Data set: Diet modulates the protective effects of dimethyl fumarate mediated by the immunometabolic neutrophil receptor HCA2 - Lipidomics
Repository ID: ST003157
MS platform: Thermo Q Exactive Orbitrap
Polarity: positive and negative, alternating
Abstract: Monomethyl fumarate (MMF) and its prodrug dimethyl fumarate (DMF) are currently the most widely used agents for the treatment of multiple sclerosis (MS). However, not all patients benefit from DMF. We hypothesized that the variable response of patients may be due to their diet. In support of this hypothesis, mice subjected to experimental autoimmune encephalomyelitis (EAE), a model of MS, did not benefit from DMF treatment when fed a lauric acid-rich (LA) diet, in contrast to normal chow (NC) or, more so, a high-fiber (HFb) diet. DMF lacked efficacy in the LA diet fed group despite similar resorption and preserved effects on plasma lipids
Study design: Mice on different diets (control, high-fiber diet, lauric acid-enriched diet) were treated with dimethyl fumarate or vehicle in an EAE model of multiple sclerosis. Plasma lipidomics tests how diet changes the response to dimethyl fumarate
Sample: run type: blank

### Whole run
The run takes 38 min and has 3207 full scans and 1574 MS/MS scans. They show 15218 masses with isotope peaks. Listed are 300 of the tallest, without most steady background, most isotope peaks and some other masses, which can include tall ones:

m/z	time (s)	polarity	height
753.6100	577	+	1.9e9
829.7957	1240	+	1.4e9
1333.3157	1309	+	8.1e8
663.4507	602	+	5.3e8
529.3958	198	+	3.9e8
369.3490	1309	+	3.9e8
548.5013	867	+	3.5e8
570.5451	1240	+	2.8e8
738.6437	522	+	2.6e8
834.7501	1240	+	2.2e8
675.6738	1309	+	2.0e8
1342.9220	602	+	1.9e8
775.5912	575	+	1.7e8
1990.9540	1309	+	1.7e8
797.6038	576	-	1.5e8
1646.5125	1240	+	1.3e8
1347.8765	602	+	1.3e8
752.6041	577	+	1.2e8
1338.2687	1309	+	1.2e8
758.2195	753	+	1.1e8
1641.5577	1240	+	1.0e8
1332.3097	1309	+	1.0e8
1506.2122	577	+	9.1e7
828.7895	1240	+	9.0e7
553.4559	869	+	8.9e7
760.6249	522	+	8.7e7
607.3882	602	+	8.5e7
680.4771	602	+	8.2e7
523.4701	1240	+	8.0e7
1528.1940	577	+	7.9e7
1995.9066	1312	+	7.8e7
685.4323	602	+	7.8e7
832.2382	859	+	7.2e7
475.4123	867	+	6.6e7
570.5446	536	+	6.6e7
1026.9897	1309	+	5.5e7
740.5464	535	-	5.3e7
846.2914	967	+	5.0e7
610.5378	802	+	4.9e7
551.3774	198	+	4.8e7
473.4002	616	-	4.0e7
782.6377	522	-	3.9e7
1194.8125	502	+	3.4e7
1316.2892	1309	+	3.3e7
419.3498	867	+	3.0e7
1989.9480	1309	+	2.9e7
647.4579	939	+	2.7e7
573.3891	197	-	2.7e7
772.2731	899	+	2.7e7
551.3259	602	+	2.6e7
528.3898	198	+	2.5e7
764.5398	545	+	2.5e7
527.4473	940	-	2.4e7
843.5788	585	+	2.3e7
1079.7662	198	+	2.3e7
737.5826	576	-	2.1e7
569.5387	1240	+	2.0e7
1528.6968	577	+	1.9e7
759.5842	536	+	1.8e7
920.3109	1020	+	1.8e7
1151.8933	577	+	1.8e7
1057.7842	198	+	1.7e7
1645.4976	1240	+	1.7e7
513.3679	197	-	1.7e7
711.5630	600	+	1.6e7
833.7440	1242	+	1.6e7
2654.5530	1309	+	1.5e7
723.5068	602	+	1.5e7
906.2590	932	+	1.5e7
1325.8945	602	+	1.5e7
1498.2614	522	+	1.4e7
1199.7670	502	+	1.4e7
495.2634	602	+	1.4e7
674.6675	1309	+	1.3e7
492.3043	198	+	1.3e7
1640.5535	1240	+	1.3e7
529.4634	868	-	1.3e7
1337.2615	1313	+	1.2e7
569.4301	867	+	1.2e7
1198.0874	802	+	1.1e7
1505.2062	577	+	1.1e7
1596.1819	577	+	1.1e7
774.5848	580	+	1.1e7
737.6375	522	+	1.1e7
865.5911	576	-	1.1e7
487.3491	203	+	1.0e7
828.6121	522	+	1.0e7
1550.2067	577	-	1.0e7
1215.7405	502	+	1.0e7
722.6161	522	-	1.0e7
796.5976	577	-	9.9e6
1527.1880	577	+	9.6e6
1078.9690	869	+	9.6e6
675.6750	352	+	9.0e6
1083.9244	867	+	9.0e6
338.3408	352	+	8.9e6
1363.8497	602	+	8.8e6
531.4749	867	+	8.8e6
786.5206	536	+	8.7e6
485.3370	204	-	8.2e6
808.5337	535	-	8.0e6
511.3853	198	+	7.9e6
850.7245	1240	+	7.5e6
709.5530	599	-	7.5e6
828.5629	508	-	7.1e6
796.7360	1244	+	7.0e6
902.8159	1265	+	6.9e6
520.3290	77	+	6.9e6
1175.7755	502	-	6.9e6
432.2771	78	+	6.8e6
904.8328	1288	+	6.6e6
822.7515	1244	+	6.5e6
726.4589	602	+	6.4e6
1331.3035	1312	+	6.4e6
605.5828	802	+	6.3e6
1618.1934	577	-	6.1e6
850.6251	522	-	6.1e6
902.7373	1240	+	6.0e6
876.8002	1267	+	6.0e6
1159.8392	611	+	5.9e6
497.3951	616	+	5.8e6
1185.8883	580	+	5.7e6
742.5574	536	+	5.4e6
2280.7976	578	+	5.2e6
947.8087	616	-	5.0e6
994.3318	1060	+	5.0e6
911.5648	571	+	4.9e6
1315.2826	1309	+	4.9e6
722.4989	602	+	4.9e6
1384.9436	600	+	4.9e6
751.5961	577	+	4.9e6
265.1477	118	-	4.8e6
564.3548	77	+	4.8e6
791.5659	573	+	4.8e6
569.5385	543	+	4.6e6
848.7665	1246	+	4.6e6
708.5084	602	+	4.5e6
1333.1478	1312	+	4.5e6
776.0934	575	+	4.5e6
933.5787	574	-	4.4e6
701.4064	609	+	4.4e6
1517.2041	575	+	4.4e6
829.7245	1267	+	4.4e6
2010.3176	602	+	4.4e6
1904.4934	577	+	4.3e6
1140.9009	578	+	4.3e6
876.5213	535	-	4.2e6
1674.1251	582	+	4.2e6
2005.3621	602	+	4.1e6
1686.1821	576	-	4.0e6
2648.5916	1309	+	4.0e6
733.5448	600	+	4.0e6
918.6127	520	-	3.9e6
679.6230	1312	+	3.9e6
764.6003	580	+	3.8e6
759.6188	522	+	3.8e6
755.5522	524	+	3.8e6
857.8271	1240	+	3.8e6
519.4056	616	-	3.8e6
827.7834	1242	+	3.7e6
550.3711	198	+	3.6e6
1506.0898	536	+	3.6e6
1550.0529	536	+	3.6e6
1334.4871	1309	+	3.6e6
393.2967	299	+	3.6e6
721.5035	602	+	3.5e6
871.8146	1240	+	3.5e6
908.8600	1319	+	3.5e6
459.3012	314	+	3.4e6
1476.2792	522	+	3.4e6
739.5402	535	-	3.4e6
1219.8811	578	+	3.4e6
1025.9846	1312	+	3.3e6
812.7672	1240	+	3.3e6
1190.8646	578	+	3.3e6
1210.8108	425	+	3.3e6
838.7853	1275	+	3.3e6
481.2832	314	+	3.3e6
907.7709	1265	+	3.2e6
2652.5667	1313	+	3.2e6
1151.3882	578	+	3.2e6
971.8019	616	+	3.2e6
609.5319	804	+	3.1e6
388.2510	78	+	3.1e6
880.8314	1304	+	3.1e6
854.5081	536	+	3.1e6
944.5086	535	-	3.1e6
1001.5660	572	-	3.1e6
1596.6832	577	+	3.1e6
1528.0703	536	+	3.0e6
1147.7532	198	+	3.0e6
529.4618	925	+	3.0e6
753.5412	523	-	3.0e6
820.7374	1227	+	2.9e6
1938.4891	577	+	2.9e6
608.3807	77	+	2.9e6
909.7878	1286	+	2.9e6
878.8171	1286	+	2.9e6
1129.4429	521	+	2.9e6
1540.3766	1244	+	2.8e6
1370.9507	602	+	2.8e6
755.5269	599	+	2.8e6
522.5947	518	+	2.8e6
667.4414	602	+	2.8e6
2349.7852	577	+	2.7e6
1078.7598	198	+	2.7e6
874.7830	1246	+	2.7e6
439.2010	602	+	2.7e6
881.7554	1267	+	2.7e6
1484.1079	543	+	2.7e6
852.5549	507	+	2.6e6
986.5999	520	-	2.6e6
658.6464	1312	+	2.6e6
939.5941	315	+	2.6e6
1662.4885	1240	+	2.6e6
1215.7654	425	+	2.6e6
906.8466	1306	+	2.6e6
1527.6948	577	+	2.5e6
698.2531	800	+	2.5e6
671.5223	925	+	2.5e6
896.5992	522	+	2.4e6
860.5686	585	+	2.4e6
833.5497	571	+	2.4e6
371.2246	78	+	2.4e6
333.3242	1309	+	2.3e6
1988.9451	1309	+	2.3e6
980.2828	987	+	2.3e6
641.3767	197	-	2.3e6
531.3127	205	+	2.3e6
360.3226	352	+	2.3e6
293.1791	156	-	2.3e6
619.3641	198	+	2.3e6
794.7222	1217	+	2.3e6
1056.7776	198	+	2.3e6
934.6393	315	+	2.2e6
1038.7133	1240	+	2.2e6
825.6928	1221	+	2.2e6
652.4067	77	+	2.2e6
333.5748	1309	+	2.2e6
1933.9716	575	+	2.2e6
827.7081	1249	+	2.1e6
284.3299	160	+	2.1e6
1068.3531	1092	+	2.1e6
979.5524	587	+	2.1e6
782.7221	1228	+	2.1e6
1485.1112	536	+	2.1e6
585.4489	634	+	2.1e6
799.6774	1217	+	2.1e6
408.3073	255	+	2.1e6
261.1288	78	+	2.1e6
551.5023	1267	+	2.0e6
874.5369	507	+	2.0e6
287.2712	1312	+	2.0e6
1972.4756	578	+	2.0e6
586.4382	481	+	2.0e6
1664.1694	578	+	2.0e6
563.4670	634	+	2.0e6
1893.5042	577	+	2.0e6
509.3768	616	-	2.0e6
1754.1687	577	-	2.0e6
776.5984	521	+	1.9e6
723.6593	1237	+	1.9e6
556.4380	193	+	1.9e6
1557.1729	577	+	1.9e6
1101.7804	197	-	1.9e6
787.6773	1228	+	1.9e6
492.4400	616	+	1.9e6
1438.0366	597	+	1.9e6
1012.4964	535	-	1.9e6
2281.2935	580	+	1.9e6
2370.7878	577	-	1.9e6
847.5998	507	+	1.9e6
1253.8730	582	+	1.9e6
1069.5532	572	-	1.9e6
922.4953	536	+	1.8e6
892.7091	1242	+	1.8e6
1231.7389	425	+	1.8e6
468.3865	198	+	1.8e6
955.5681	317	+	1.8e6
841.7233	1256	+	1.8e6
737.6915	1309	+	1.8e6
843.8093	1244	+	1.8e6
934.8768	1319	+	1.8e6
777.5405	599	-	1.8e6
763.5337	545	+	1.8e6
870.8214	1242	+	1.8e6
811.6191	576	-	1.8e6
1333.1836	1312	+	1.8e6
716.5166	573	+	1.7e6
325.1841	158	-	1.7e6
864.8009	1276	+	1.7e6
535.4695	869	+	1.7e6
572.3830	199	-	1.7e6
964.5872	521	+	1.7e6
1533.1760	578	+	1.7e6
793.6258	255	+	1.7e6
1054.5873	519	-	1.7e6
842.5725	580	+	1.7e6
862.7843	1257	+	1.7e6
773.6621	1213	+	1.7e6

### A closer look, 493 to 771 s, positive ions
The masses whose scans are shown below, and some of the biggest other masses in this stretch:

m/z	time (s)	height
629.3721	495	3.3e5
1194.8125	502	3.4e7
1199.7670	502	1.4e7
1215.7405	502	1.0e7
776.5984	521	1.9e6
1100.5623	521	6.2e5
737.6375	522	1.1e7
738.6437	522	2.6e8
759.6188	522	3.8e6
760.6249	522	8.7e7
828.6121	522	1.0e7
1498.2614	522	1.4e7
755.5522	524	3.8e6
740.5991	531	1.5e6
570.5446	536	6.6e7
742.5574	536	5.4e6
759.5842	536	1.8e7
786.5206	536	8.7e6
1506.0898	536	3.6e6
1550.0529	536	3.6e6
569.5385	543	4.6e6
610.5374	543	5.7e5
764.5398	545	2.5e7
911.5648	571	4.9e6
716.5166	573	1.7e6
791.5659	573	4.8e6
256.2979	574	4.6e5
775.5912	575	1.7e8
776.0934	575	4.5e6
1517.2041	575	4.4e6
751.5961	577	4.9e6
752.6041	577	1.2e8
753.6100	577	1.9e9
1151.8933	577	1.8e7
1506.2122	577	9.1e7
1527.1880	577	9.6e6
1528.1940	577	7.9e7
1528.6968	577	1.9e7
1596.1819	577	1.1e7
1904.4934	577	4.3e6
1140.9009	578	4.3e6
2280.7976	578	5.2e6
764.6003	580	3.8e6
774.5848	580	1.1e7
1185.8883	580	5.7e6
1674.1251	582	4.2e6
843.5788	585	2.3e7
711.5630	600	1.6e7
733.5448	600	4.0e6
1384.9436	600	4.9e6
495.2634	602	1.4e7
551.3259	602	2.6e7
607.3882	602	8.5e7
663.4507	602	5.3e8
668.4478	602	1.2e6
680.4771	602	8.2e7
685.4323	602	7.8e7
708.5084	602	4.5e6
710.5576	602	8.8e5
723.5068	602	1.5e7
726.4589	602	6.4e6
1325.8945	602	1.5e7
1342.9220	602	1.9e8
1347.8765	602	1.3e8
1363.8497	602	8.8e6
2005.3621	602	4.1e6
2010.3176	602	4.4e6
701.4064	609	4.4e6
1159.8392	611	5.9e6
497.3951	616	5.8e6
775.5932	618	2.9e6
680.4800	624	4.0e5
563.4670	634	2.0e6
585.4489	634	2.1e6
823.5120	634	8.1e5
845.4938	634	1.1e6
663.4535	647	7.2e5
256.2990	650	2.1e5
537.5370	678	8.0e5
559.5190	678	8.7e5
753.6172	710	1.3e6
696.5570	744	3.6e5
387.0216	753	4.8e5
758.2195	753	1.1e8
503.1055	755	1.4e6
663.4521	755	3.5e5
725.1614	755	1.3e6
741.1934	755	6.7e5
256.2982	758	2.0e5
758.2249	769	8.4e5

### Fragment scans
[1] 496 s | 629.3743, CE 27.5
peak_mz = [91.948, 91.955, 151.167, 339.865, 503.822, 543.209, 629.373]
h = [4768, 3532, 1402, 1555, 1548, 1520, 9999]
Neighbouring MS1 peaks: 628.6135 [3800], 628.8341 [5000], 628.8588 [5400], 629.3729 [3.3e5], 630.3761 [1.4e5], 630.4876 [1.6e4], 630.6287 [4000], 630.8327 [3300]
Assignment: Best ion formula, uncertain: C38H55NaO4P+. This ion alone may not settle the call. Much of the strong signal is not assigned to this ion.

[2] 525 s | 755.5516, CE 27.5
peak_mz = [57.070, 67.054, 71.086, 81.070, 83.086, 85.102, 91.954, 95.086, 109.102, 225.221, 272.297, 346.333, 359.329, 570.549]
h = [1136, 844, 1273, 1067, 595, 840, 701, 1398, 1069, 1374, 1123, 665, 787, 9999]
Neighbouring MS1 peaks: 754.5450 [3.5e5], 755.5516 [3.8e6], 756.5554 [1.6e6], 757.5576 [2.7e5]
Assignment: No confident match or formula.

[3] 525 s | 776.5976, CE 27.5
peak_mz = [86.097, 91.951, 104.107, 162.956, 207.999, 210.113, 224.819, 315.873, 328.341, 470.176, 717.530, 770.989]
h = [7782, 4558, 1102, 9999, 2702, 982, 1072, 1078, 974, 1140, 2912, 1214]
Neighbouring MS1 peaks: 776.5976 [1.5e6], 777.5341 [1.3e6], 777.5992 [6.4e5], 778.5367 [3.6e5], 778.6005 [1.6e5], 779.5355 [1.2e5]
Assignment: Neutral losses: C3H9N to 717.530.

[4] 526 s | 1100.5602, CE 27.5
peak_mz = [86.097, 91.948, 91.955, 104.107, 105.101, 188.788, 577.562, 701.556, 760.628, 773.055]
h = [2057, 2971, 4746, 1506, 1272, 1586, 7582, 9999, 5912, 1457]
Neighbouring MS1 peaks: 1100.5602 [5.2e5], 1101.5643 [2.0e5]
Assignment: No confident match or formula.

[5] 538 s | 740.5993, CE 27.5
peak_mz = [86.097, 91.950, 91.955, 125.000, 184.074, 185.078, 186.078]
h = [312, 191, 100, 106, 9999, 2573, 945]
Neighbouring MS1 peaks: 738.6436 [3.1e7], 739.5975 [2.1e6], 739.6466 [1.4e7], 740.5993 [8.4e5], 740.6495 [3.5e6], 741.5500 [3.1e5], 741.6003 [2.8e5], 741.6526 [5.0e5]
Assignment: Ranked ion formulas (unconfirmed): C41H83NNaO8+ 0.12. The spectrum may be mixed.

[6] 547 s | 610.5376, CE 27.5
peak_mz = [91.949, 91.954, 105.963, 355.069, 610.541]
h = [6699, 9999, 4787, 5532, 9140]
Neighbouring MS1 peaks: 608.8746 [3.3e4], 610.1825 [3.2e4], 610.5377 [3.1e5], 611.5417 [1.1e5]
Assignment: Likely inorganic or metal-containing ion.

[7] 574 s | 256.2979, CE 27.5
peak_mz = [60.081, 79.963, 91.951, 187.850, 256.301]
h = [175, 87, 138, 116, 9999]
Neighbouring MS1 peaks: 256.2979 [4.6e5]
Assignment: Best ion formula, uncertain: C17H38N+.

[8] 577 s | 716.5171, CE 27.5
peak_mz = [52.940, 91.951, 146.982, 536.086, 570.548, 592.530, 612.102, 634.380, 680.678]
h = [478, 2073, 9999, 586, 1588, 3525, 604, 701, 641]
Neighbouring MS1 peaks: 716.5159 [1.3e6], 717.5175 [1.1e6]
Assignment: Ion formula C39H75NO8P+; adduct and structure open. This scan alone may not settle the call. Much of the strong signal is not assigned to this ion.

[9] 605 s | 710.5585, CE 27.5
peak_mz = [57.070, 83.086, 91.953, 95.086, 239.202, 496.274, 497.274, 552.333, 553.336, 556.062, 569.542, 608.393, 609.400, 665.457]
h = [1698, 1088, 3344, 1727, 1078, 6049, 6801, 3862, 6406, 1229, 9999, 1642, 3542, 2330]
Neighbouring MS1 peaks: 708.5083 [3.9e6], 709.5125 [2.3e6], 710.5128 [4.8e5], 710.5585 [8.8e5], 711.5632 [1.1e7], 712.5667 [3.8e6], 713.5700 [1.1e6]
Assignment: Neutral losses: C2H8NO4P to 569.542.

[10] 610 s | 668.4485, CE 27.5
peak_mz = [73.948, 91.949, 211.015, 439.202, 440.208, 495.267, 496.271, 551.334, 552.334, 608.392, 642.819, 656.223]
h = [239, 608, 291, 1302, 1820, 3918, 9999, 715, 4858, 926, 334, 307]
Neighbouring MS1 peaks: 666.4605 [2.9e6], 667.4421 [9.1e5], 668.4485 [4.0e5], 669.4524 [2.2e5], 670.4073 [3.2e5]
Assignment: Ranked ion formulas (unconfirmed): C40H62NO7+ 0.15.

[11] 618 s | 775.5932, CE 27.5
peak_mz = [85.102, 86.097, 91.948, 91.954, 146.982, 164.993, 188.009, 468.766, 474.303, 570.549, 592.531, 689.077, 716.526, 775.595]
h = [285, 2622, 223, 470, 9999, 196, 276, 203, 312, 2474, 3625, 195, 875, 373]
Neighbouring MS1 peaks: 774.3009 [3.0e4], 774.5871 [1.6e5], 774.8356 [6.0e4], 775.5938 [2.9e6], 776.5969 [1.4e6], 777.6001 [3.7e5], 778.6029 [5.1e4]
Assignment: Best ion formula, uncertain: C42H84N2O8P+. This ion alone may not settle the call. Much of the strong signal is not assigned to this ion.

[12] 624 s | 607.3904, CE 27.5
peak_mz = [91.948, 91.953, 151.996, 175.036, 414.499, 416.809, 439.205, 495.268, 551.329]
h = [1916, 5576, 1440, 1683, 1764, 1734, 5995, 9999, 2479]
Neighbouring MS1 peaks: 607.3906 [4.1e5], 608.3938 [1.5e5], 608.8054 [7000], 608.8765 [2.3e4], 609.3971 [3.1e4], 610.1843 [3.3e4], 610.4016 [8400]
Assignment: Tentatively (2-tert-butylphenyl) bis(2,4-ditert-butylphenyl) phosphate, CC(C)(C)c1ccc(OP(=O)(Oc2ccccc2C(C)(C)C)Oc2ccc(C(C)(C)C)cc2C(C)(C)C)c(C(C)(C)C)c1 or a related isomer (C38H55O4P, [M+H]+). This scan alone may not settle the call.
Peak assignments: m/z 551.329 C34H48O4P+ (loss of C4H8) | m/z 495.268 C30H40O4P+ (loss of C8H16) | m/z 439.205 C26H32O4P+ (loss of C12H24)
Chance of each structure for C38H55O4P [M+H]+: 15% (2-tert-butylphenyl) bis(2,4-ditert-butylphenyl) phosphate, CC(C)(C)c1ccc(OP(=O)(Oc2ccccc2C(C)(C)C)Oc2ccc(C(C)(C)C)cc2C(C)(C)C)c(C(C)(C)C)c1 | 7% CC(C)(C)c1ccc(OP(=O)(Oc2ccc(C(C)(C)C)cc2C(C)(C)C)Oc2ccc(C(C)(C)C)cc2C(C)(C)C)cc1 (in silico) | 78% other

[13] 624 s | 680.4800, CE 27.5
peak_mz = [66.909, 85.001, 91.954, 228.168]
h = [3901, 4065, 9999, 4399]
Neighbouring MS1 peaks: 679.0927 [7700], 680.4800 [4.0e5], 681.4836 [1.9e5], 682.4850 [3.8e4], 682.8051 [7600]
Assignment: Ion formula C42H67NO4P+; adduct and structure open. This ion alone may not settle the call. Much of the strong signal is not assigned to this ion.

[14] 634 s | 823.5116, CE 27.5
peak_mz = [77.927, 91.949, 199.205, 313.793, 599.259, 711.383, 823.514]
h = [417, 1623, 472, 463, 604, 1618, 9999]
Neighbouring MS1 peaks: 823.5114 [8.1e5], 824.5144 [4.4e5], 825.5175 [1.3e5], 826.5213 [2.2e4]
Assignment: Best ion formula, uncertain: C48H67N6O6+.
Peak assignments: m/z 823.514 precursor | m/z 711.383 C40H51N6O6+ (loss of C8H16) | m/z 599.259 C32H35N6O6+ | m/z 199.205 C13H27O+
Chance of each structure for C48H66N6O6 [M+H]+: 46% Ethylhexyl triazone, CCCCC(CC)COC(=O)c1ccc(Nc2nc(Nc3ccc(C(=O)OCC(CC)CCCC)cc3)nc(Nc3ccc(C(=O)OCC(CC)CCCC)cc3)n2)cc1 | 54% other

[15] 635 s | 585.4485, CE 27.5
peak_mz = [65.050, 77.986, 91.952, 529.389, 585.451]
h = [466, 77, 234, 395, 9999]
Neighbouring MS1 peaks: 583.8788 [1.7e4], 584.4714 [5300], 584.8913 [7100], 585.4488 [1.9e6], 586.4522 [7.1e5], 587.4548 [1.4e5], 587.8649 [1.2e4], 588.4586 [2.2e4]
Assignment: Ion formula C35H62NaO5+; adduct and structure open. This ion alone may not settle the call.

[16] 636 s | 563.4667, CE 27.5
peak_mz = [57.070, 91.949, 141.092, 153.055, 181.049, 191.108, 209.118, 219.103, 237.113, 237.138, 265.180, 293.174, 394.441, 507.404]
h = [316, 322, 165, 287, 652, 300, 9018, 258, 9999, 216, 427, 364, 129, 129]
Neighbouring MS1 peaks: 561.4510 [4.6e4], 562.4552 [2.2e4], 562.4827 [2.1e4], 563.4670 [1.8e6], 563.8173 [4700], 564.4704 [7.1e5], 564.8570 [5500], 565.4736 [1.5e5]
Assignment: Ion formula C35H63O5+; adduct and structure open.
Peak assignments: m/z 265.180 C16H25O3+ | m/z 237.113 C13H17O4+ | m/z 209.118 C12H17O3+ | m/z 181.049 C9H9O4+

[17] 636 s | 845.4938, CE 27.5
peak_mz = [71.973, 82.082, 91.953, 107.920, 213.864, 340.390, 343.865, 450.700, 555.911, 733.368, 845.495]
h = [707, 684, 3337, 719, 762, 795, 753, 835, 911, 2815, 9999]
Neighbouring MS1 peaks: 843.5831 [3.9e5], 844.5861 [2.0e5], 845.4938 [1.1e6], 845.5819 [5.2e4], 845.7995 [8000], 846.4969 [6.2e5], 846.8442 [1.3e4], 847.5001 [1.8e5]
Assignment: Best ion formula, uncertain: C48H66N6NaO6+. This ion alone may not settle the call.

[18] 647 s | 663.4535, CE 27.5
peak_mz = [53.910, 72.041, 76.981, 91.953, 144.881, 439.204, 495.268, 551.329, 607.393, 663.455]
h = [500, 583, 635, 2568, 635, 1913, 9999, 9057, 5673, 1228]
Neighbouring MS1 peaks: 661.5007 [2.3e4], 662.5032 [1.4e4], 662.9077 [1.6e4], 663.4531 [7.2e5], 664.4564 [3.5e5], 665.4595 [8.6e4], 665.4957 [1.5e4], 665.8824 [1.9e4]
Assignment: Likely Tris(2,4-di-tert-butylphenyl)phosphate, CC(C)(C)c1ccc(OP(=O)(Oc2ccc(C(C)(C)C)cc2C(C)(C)C)Oc2ccc(C(C)(C)C)cc2C(C)(C)C)c(C(C)(C)C)c1 or a close isomer (C42H63O4P, [M+H]+). Class: Organic phosphoric acids and derivatives.
Peak assignments: m/z 663.455 precursor | m/z 607.393 C38H56O4P+ (loss of C4H8) | m/z 551.329 C34H48O4P+ (loss of C8H16) | m/z 495.268 C30H40O4P+ (loss of C12H24) | m/z 439.204 C26H32O4P+
Chance of each structure for C42H63O4P [M+H]+: 39% Tris(2,4-di-tert-butylphenyl)phosphate, CC(C)(C)c1ccc(OP(=O)(Oc2ccc(C(C)(C)C)cc2C(C)(C)C)Oc2ccc(C(C)(C)C)cc2C(C)(C)C)c(C(C)(C)C)c1 | 4% tris(3,5-ditert-butylphenyl) phosphate, CC(C)(C)c1cc(OP(=O)(Oc2cc(C(C)(C)C)cc(C(C)(C)C)c2)Oc2cc(C(C)(C)C)cc(C(C)(C)C)c2)cc(C(C)(C)C)c1 | 57% other

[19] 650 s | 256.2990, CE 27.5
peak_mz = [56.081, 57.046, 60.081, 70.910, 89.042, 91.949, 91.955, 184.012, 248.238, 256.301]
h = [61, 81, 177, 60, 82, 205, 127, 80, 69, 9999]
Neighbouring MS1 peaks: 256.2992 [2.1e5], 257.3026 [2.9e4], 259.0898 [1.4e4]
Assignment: Ion formula C17H38N+; adduct and structure open.

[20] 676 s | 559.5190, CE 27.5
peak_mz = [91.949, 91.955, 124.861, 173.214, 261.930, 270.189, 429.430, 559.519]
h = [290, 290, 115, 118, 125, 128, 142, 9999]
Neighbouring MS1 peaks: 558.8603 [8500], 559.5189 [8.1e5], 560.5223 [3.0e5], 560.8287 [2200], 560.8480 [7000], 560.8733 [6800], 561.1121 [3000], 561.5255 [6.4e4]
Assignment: Best ion formula, uncertain: C34H68N2NaO2+. This ion alone may not settle the call.

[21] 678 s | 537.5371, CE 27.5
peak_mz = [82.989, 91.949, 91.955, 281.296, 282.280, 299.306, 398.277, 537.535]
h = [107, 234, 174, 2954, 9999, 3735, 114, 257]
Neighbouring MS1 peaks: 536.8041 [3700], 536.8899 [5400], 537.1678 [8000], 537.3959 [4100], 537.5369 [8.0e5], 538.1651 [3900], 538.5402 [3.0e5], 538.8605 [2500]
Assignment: Likely N-[2-(hexadecanoylamino)ethyl]hexadecanamide, CCCCCCCCCCCCCCCC(=O)NCCNC(=O)CCCCCCCCCCCCCCC or a close isomer (C34H68N2O2, [M+H]+). Class: Fatty Acyls.
Peak assignments: m/z 537.535 precursor | m/z 299.306 C18H39N2O+ | m/z 282.280 C18H36NO+ | m/z 281.296 C18H37N2+

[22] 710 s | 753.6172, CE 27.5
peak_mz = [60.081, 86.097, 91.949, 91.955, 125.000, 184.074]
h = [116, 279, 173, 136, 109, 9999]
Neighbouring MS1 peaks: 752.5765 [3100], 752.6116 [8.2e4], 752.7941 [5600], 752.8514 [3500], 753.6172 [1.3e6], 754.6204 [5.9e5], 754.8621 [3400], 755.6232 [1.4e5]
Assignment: Ranked ion formulas (unconfirmed): C44H85N2O5S+ 0.11.

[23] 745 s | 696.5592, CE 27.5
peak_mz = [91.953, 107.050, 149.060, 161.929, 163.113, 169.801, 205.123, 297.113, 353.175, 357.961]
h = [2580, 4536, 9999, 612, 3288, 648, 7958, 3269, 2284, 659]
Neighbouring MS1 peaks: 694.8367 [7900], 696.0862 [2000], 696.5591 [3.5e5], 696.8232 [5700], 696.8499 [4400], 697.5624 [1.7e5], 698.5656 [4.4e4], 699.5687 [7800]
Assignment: Ranked ion formulas (unconfirmed): C37H78NO10+ 0.35; C44H74NO5+ 0.15.

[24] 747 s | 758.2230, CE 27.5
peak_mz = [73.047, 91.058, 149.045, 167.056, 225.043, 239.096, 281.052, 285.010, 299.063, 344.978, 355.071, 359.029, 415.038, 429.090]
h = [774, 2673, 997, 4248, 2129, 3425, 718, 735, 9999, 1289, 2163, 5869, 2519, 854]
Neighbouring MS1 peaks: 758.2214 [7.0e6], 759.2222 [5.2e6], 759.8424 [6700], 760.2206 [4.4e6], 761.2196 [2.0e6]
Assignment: Likely siloxane background ion.

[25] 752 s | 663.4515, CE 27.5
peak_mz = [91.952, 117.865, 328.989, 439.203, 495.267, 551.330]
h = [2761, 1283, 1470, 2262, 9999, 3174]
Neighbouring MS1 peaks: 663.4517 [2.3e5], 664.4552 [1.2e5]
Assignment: Likely Tris(2,4-di-tert-butylphenyl)phosphate, CC(C)(C)c1ccc(OP(=O)(Oc2ccc(C(C)(C)C)cc2C(C)(C)C)Oc2ccc(C(C)(C)C)cc2C(C)(C)C)c(C(C)(C)C)c1 (C42H63O4P, [M+H]+).
Peak assignments: m/z 551.330 C34H48O4P+ (loss of C8H16) | m/z 495.267 C30H40O4P+ (loss of C12H24) | m/z 439.203 C26H32O4P+
Chance of each structure for C42H63O4P [M+H]+: 76% Tris(2,4-di-tert-butylphenyl)phosphate, CC(C)(C)c1ccc(OP(=O)(Oc2ccc(C(C)(C)C)cc2C(C)(C)C)Oc2ccc(C(C)(C)C)cc2C(C)(C)C)c(C(C)(C)C)c1 | 4% tris(3,5-ditert-butylphenyl) phosphate, CC(C)(C)c1cc(OP(=O)(Oc2cc(C(C)(C)C)cc(C(C)(C)C)c2)Oc2cc(C(C)(C)C)cc(C(C)(C)C)c2)cc(C(C)(C)C)c1 | 20% other

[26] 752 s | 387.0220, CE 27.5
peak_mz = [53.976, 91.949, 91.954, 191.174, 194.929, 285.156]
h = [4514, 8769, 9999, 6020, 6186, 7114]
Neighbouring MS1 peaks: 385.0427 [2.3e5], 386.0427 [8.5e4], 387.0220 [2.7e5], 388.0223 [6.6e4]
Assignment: Likely inorganic or metal-containing ion.

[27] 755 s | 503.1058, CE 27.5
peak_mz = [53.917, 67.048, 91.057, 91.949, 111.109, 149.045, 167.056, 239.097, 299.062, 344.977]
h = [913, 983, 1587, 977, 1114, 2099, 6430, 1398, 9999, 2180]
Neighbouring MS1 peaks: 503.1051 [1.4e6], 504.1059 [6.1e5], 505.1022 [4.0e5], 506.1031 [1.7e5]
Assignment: Likely siloxane background ion.

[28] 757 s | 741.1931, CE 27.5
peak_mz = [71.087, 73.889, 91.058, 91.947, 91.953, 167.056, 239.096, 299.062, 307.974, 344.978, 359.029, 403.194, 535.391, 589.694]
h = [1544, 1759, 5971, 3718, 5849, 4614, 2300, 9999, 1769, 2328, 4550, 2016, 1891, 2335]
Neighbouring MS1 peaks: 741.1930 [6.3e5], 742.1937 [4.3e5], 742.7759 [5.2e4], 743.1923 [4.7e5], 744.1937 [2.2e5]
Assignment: Likely siloxane background ion.

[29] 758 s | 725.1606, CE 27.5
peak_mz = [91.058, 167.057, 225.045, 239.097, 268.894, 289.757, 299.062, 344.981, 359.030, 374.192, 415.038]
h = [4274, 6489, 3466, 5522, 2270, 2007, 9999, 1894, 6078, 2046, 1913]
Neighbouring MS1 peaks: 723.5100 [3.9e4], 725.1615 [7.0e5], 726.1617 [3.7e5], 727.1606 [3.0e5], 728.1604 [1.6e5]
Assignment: Likely siloxane background ion.

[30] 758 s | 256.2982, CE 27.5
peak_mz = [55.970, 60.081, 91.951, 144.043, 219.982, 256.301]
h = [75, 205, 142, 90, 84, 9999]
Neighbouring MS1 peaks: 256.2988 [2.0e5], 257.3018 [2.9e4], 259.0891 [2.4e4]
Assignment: Best ion formula, uncertain: C17H38N+.

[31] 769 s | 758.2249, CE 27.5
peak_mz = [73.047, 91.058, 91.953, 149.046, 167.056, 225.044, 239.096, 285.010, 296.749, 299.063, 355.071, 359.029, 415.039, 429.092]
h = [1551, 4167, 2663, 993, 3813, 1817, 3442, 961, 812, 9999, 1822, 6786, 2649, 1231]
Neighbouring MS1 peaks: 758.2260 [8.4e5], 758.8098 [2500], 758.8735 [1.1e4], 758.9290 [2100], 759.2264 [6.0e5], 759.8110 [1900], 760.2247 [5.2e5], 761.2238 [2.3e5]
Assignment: Likely siloxane background ion.

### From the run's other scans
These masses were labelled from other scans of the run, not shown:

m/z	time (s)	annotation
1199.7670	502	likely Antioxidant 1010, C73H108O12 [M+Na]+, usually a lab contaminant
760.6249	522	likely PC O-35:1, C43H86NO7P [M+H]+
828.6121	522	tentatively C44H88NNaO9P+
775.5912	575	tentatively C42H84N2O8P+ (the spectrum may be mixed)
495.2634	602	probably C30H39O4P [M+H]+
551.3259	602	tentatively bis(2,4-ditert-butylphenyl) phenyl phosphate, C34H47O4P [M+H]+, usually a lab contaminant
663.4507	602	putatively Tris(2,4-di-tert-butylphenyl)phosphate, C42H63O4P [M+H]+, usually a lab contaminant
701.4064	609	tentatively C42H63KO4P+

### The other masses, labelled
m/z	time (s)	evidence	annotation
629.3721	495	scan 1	tentatively C38H55NaO4P+ (the spectrum may be mixed)
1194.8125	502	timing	probably [M+NH4]+ of the molecule that gives 1199.7670 (likely Antioxidant 1010), usually a lab contaminant
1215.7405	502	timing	probably [M+K]+ of the molecule that gives 1199.7670 (likely Antioxidant 1010), usually a lab contaminant
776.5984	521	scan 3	not assigned
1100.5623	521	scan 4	not assigned
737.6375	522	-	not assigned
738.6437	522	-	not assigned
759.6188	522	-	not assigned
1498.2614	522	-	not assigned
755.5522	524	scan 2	not assigned
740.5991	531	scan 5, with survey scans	probably an isotope peak of 739.5978
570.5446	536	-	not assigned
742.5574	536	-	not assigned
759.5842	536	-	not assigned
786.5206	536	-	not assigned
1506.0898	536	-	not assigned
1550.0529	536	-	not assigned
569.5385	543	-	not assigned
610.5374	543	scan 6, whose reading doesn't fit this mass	not assigned
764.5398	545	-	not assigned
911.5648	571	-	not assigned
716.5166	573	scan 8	probably C39H75NO8P+ (the spectrum may be mixed)
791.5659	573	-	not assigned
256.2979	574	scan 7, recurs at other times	tentatively C17H38N+ (perhaps background, or a peak's tail)
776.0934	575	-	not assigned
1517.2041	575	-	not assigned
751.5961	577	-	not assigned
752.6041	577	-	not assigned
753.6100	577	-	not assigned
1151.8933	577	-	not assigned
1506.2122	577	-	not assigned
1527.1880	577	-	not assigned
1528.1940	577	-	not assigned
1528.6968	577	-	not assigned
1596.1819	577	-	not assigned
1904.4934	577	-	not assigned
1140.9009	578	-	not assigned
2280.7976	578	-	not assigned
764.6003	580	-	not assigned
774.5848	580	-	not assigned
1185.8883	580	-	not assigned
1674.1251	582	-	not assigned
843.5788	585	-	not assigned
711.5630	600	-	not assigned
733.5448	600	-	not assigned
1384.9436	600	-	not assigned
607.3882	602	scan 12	tentatively (2-tert-butylphenyl) bis(2,4-ditert-butylphenyl) phosphate or an isomer, C38H55O4P [M+H]+, usually a lab contaminant
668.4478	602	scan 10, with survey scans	probably an isotope peak of 667.4414
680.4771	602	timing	probably [M+NH4]+ of the molecule that gives 663.4507 (putatively Tris(2,4-di-tert-butylphenyl)phosphate), usually a lab contaminant
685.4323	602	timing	probably [M+Na]+ of the molecule that gives 663.4507 (putatively Tris(2,4-di-tert-butylphenyl)phosphate), usually a lab contaminant
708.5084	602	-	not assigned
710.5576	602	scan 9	not assigned
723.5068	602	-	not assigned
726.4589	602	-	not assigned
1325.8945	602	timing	probably [2M+H]+ of the molecule that gives 663.4507 (putatively Tris(2,4-di-tert-butylphenyl)phosphate), usually a lab contaminant
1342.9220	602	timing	probably [2M+NH4]+ of the molecule that gives 663.4507 (putatively Tris(2,4-di-tert-butylphenyl)phosphate), usually a lab contaminant
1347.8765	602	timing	probably [2M+Na]+ of the molecule that gives 663.4507 (putatively Tris(2,4-di-tert-butylphenyl)phosphate), usually a lab contaminant
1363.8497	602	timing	probably [2M+K]+ of the molecule that gives 663.4507 (putatively Tris(2,4-di-tert-butylphenyl)phosphate), usually a lab contaminant
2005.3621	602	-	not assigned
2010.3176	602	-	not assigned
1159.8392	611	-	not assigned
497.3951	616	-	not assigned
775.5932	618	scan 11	tentatively C42H84N2O8P+ (the spectrum may be mixed)
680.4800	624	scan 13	probably C42H67NO4P+ (the spectrum may be mixed)
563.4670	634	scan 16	C35H63O5+
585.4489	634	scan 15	probably C35H62NaO5+
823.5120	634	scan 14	tentatively C48H67N6O6+
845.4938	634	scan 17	tentatively C48H66N6NaO6+
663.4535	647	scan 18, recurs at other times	likely Tris(2,4-di-tert-butylphenyl)phosphate or an isomer, C42H63O4P [M+H]+, usually a lab contaminant (perhaps background, or a peak's tail)
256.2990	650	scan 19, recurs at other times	probably C17H38N+ (perhaps background, or a peak's tail)
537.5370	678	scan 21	likely N-[2-(hexadecanoylamino)ethyl]hexadecanamide or an isomer, C34H68N2O2 [M+H]+, usually a lab contaminant
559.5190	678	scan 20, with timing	probably [M+Na]+ of the molecule that gives 537.5370 (likely N-[2-(hexadecanoylamino)ethyl]hexadecanamide or an isomer), usually a lab contaminant
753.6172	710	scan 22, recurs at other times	not assigned (perhaps background, or a peak's tail)
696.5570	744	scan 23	not assigned
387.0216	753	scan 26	probably an inorganic or metal-containing ion
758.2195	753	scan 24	probably a siloxane background ion
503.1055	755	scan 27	probably a siloxane background ion
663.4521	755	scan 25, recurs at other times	likely Tris(2,4-di-tert-butylphenyl)phosphate, C42H63O4P [M+H]+, usually a lab contaminant (perhaps background, or a peak's tail)
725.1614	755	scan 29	probably a siloxane background ion
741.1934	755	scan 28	probably a siloxane background ion
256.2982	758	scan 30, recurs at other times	tentatively C17H38N+ (perhaps background, or a peak's tail)
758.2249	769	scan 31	probably a siloxane background ion

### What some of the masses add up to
- At 502 s, 3 masses probably come from one molecule, likely Antioxidant 1010 (C73H108O12), usually a lab contaminant: 1199.7670 [M+Na]+, 1194.8125 [M+NH4]+ and 1215.7405 [M+K]+.
- At 602 s, 7 masses probably come from one molecule, putatively Tris(2,4-di-tert-butylphenyl)phosphate (C42H63O4P), usually a lab contaminant: 663.4507 [M+H]+, 685.4323 [M+Na]+, 680.4771 [M+NH4]+, 1325.8945 [2M+H]+, 1347.8765 [2M+Na]+, 1342.9220 [2M+NH4]+ and 1363.8497 [2M+K]+.
- At 678 s, 2 masses probably come from one molecule, likely N-[2-(hexadecanoylamino)ethyl]hexadecanamide or an isomer (C34H68N2O2), usually a lab contaminant: 537.5370 [M+H]+ and 559.5190 [M+Na]+.